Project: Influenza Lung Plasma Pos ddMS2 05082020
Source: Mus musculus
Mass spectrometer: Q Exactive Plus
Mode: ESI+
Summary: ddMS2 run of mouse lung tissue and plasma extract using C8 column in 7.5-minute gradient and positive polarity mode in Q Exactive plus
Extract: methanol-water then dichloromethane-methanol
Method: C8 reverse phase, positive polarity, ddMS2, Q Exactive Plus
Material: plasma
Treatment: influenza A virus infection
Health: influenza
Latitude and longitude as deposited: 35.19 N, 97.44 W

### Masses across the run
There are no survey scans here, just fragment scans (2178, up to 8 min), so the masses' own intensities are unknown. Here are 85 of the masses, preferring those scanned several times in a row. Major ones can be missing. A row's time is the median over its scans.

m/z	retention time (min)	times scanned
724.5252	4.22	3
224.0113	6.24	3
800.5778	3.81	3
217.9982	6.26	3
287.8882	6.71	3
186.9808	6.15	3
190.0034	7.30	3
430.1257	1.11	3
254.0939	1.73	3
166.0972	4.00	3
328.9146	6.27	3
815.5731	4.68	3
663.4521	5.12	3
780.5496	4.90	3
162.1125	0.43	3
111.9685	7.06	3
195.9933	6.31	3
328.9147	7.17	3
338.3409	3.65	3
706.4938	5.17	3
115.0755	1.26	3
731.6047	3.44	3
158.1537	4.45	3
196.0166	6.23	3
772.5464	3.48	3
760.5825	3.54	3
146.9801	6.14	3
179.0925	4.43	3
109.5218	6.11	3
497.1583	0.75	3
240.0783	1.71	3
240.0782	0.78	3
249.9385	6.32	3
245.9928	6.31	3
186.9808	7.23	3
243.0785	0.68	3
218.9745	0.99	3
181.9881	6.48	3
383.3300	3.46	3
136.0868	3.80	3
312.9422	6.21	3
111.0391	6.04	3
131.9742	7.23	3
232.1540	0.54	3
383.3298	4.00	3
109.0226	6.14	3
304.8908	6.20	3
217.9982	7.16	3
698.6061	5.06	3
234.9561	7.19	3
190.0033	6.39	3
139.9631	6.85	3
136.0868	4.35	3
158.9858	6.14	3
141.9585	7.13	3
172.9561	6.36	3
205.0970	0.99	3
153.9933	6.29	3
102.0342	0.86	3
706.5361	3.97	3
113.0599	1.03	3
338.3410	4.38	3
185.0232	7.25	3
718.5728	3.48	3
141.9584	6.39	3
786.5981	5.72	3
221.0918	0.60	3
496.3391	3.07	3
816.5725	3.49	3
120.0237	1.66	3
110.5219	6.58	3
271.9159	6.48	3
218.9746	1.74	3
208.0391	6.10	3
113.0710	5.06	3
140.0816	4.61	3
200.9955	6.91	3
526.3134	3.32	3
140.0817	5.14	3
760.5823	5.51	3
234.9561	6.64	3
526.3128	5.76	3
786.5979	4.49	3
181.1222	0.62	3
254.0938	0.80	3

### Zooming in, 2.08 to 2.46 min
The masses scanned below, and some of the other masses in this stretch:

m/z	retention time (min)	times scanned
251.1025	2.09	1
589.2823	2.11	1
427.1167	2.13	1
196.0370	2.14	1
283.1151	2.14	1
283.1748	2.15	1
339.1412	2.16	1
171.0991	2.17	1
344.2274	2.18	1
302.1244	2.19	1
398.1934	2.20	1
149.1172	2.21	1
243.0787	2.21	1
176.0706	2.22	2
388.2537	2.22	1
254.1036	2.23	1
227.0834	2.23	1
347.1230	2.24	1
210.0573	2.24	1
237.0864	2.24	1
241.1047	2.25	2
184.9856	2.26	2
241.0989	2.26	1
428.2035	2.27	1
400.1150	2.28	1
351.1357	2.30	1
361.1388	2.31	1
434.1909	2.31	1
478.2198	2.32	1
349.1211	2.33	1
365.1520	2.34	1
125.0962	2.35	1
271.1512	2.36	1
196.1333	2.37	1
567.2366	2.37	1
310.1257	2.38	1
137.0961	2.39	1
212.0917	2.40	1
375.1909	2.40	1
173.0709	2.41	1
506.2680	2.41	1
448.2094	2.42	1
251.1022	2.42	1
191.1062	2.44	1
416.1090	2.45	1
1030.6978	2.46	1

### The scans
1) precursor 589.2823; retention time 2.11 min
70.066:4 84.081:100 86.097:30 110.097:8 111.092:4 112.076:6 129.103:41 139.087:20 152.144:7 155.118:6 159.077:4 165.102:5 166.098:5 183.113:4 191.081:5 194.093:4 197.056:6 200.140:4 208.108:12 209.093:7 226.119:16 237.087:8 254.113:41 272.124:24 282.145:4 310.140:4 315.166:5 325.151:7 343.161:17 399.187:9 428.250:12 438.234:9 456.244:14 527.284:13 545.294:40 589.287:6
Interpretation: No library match. No formula scored well. Mass differences fit CO2 to 545.294. Low-mass fragments fit 152.144 C10H18N+, 112.076 C6H10NO+, 110.097 C7H12N+, 86.097 C5H12N+, 84.081 C5H10N+. Possible markers: 86.097 (leucine or isoleucine immonium), 84.081 (lysine or pipecolate immonium).

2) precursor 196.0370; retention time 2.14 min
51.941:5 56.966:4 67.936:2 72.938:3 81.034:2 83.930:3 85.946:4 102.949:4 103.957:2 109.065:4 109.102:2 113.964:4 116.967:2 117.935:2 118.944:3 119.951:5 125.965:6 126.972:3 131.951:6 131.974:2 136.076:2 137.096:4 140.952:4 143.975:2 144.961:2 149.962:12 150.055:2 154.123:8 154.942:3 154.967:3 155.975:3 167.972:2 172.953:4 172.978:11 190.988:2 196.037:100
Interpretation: The ion is C10H7NNaO2+. Another ion of the same compound would help confirm this.

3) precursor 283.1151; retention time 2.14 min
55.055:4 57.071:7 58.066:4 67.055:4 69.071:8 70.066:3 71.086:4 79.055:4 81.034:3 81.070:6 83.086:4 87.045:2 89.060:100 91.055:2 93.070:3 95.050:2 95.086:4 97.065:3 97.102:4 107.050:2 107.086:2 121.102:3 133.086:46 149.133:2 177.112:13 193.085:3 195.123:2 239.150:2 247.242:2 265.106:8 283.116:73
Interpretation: Best ion formula, uncertain: C12H20NaO6+. Another ion of the same compound would help confirm this.
Fragment ions:
  283.116 precursor
  265.106 C12H18NaO5+ (loss of H2O)
  177.112 C8H17O4+
  133.086 C6H13O3+
  97.102 C7H13+
  95.086 C7H11+
  89.060 C4H9O2+
  81.070 C6H9+
  71.086 C5H11+
  69.071 C5H9+
  57.071 C4H9+

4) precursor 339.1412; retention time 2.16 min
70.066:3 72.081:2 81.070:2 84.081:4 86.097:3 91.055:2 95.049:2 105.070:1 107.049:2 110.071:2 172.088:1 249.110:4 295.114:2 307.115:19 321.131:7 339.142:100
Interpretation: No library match. Candidate ion formulas, none certain: C13H19N6O5+, score 0.22. Low-mass fragments fit 172.088 C10H10N3+, 110.071 C5H8N3+, 105.070 C8H9+, 91.055 C7H7+, 86.097 C5H12N+, 84.081 C5H10N+, 81.070 C6H9+, 72.081 C4H10N+, 70.066 C4H8N+. Possible markers: 86.097 (leucine or isoleucine immonium), 84.081 (lysine or pipecolate immonium), 70.066 (proline immonium).

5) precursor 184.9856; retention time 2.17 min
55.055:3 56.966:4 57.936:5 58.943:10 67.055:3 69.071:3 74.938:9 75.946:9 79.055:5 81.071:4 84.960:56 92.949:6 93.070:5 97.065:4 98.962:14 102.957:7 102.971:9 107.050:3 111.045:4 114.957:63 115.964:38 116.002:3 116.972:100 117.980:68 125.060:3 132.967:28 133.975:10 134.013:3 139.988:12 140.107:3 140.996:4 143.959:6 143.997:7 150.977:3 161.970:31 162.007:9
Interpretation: Likely inorganic or metal-containing ion.

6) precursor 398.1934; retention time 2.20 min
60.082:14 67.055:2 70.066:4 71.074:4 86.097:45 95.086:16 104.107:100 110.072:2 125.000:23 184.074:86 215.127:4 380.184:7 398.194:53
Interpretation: A weak lead: LPC 8:1;O, C16H32NO8P, [M+H]+.
Fragment ions:
  398.194 precursor
  380.184 C16H31NO7P+ (loss of H2O)
  184.074 C5H15NO4P+
  125.000 C2H6O4P+
  104.107 C5H14NO+
  95.086 C7H11+
  86.097 C5H12N+
  70.066 C4H8N+
  60.082 C3H10N+

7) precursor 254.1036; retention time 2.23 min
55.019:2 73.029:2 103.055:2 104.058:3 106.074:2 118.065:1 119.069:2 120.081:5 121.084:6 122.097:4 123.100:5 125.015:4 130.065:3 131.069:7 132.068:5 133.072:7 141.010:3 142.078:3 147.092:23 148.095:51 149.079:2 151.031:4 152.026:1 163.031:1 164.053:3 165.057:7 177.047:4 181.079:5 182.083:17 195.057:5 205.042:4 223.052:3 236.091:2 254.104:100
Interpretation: Best ion formula, uncertain: C12H17N2O2S+. The selected precursor is its M+1 isotope peak.

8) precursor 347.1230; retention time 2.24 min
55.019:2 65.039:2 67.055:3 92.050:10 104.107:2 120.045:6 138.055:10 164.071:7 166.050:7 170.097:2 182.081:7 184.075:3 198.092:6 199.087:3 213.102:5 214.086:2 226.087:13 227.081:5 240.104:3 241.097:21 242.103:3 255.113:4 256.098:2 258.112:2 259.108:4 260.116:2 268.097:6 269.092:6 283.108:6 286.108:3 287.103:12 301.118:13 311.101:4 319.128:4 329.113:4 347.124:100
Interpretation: Likely formula C17H18N2O6 ([M+H]+, ion C17H19N2O6+).
Fragment ions:
  347.124 precursor
  287.103 C15H15N2O4+ (loss of C2H4O2)
  286.108 C16H16NO4+ (loss of CH3NO2)
  283.108 C16H15N2O3+ (loss of CH2O2 + H2O)
  269.092 C15H13N2O3+ (loss of C2H6O3)
  268.097 C16H14NO3+ (loss of CH5NO3)
  259.108 C14H15N2O3+ (loss of C3H4O3)
  258.112 C15H16NO3+ (loss of C2H3NO3)
  256.098 C15H14NO3+ (loss of C2H5NO3)
  255.113 C15H15N2O2+ (loss of C2H4O4)
  241.097 C14H13N2O2+
  240.104 C15H14NO2+
  226.087 C14H12NO2+
  214.086 C13H12NO2+
  199.087 C12H11N2O+
  198.092 C13H12NO+
  182.081 C9H12NO3+
  170.097 C12H12N+
  166.050 C8H8NO3+
  164.071 C9H10NO2+
  138.055 C7H8NO2+
  120.045 C7H6NO+
  92.050 C6H6N+
  67.055 C5H7+
  65.039 C5H5+
  55.019 C3H3O+

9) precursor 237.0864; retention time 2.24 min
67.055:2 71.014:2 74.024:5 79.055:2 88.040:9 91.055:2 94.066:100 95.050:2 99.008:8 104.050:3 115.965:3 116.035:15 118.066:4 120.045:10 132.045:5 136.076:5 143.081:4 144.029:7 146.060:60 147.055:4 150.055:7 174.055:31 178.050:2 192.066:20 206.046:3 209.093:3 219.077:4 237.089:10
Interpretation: [M+H]+ of C11H12N2O4; best candidate, uncertain: 4-(2-aminophenyl)-2-formamido-4-oxobutanoic acid, Nc1ccccc1C(=O)CC(NC=O)C(=O)O. Class: Organooxygen compounds.
Fragment ions:
  237.089 precursor
  219.077 C11H11N2O3+ (loss of H2O)
  192.066 C10H10NO3+ (loss of CH3NO)
  174.055 C10H8NO2+ (loss of CH5NO2)
  150.055 C8H8NO2+ (loss of C3H5NO2)
  146.060 C9H8NO+ (loss of C2H5NO3)
  144.029 C5H6NO4+ (loss of C6H7N)
  136.076 C8H10NO+
  132.045 C8H6NO+
  120.045 C7H6NO+
  116.035 C4H6NO3+
  99.008 C4H3O3+
  94.066 C6H8N+
  88.040 C3H6NO2+
  74.024 C2H4NO2+
Ranked candidates for C11H12N2O4 [M+H]+:
  4-(2-aminophenyl)-2-formamido-4-oxobutanoic acid, Nc1ccccc1C(=O)CC(NC=O)C(=O)O: 0.52
  Formylkynurenine, NC(CC(=O)c1ccccc1NC=O)C(=O)O: 0.10
  other: 0.38

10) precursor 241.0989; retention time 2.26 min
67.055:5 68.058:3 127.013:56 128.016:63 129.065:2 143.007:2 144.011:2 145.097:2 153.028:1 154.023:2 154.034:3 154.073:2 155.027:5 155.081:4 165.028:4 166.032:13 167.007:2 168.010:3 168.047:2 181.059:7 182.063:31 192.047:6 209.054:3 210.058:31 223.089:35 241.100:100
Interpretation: Probably not a sample metabolite as such: iron adduct ion, FeC10H21N2O+.

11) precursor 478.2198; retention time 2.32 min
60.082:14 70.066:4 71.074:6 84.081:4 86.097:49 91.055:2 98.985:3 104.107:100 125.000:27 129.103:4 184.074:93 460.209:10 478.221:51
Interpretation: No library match. Candidate ion formulas, none certain: C21H37NO9P+, score 0.85; C26H33NNaO6+, score 0.13. Top candidate: [M+H]+ of C21H36NO9P. If C21H37NO9P+: peaks explained: 460.209 C21H35NO8P+, 184.074 C5H15NO4P+, 125.000 C2H6O4P+, 104.107 C5H14NO+, 86.097 C5H12N+, 84.081 C5H10N+, 60.082 C3H10N+.

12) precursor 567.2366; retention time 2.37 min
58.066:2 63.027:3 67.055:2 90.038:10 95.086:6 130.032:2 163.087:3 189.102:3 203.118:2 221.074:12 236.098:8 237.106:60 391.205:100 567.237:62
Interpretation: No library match. Candidate ion formulas, none certain: C27H39N2O9S+, score 0.10. Low-mass fragments fit 95.086 C7H11+.

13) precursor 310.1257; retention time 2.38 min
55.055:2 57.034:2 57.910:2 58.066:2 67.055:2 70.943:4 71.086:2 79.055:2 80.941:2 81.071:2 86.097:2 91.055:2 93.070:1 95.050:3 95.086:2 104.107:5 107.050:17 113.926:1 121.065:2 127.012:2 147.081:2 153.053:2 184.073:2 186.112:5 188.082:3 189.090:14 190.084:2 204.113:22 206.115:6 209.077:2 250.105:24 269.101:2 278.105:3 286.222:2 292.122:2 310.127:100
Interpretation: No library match. Candidate ion formulas, none certain: C13H21NNaO6+, score 0.08. Low-mass fragments fit 121.065 C8H9O+, 107.050 C7H7O+, 104.107 C5H14NO+, 95.086 C7H11+, 95.050 C6H7O+, 93.070 C7H9+, 91.055 C7H7+, 86.097 C5H12N+, 81.071 C6H9+, 79.055 C6H7+, 71.086 C5H11+, 67.055 C5H7+, 58.066 C3H8N+, 57.034 C3H5O+, 55.055 C4H7+. Possible markers: 104.107 (choline).

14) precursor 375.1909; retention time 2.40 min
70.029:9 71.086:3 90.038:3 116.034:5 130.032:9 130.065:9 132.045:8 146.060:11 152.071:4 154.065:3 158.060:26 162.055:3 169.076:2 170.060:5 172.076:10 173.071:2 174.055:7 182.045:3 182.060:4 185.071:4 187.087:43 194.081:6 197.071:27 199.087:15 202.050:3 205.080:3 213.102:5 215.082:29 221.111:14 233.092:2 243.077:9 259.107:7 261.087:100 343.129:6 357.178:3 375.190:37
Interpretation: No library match. Candidate ion formulas, none certain: C20H27N2O5+, score 0.86. Top candidate: [M+H]+ of C20H26N2O5. If C20H27N2O5+: fragment formulas: 261.087 C13H13N2O4+, 243.077 C13H11N2O3+, 215.082 C12H11N2O2+, 213.102 C13H13N2O+, 199.087 C12H11N2O+, 197.071 C12H9N2O+, 194.081 C10H12NO3+, 187.087 C11H11N2O+, 182.060 C12H8NO+, 174.055 C10H8NO2+, 172.076 C11H10NO+, 170.060 C11H8NO+, 158.060 C10H8NO+, 152.071 C8H10NO2+, 146.060 C9H8NO+, 132.045 C8H6NO+, 130.065 C9H8N+, 116.034 C4H6NO3+, 70.029 C3H4NO+.

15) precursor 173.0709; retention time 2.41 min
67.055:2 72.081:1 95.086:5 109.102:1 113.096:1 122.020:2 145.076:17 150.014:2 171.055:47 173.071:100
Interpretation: Best ion formula, uncertain: C10H9N2O+.

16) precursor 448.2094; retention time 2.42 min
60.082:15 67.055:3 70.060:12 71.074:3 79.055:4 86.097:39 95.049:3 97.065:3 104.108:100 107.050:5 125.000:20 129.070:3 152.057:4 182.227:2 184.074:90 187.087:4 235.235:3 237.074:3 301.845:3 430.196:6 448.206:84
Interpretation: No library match. No formula scored well. Low-mass fragments fit 107.050 C7H7O+, 104.108 C5H14NO+, 86.097 C5H12N+, 60.082 C3H10N+. Possible markers: 104.108 (choline).

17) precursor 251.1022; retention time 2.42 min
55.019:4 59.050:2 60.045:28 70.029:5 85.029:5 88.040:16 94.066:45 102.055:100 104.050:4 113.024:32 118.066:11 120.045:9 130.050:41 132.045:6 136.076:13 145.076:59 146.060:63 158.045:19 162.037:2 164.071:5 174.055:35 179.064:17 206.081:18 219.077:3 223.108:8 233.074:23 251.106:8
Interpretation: Tentatively methyl 4-(2-aminophenyl)-2-formamido-4-oxobutanoate, COC(=O)C(CC(=O)c1ccccc1N)NC=O or a related isomer (C12H14N2O4, [M+H]+). Class: Carboxylic acids and derivatives.
Fragment ions:
  251.106 precursor
  223.108 C11H15N2O3+ (loss of CO)
  206.081 C11H12NO3+ (loss of CH3NO)
  174.055 C10H8NO2+ (loss of C2H7NO2)
  164.071 C9H10NO2+ (loss of C3H5NO2)
  158.045 C6H8NO4+ (loss of C6H7N)
  146.060 C9H8NO+
  145.076 C9H9N2+
  136.076 C8H10NO+
  132.045 C8H6NO+
  130.050 C5H8NO3+
  120.045 C7H6NO+
  118.066 C8H8N+
  113.024 C5H5O3+
  102.055 C4H8NO2+
  94.066 C6H8N+
  88.040 C3H6NO2+
  85.029 C4H5O2+
  70.029 C3H4NO+
  60.045 C2H6NO+
Ranked candidates for C12H14N2O4 [M+H]+:
  methyl 4-(2-aminophenyl)-2-formamido-4-oxobutanoate, COC(=O)C(CC(=O)c1ccccc1N)NC=O: 0.34
  other: 0.66

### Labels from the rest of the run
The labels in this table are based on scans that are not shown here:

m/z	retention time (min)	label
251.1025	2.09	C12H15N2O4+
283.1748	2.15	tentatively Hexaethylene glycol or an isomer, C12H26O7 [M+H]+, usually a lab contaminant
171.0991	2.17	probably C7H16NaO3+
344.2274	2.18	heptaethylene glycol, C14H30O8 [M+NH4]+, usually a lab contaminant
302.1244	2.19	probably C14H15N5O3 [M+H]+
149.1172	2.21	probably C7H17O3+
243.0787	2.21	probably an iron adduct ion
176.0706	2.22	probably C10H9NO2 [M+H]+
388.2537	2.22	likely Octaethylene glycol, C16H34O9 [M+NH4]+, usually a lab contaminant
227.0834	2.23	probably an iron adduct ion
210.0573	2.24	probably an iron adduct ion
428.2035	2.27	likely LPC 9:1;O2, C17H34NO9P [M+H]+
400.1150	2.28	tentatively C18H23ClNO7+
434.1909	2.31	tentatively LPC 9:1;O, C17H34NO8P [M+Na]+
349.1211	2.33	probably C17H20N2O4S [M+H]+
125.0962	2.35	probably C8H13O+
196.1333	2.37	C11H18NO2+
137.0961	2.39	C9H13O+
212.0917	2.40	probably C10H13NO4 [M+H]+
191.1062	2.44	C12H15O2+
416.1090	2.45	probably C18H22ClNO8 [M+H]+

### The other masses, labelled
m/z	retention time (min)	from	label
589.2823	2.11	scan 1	unlabelled
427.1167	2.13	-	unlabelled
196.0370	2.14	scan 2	probably C10H7NNaO2+
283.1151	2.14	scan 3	tentatively C12H20NaO6+
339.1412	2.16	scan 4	unlabelled
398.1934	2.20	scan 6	tentatively LPC 8:1;O, C16H32NO8P [M+H]+
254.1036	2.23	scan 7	perhaps an isotope peak of C12H17N2O2S+
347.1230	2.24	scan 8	probably C17H18N2O6 [M+H]+
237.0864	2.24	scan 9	tentatively 4-(2-aminophenyl)-2-formamido-4-oxobutanoic acid, C11H12N2O4 [M+H]+
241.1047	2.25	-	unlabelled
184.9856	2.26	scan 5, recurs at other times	probably an inorganic or metal-containing ion (perhaps background, or a peak's tail)
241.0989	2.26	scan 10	probably an iron adduct ion
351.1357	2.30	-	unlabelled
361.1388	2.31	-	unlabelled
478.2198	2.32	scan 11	unlabelled
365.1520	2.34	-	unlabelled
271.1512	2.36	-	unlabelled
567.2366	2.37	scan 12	unlabelled
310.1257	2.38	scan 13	unlabelled
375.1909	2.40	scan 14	unlabelled
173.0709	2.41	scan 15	tentatively C10H9N2O+
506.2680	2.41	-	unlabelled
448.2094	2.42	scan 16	unlabelled
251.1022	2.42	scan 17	tentatively methyl 4-(2-aminophenyl)-2-formamido-4-oxobutanoate or an isomer, C12H14N2O4 [M+H]+
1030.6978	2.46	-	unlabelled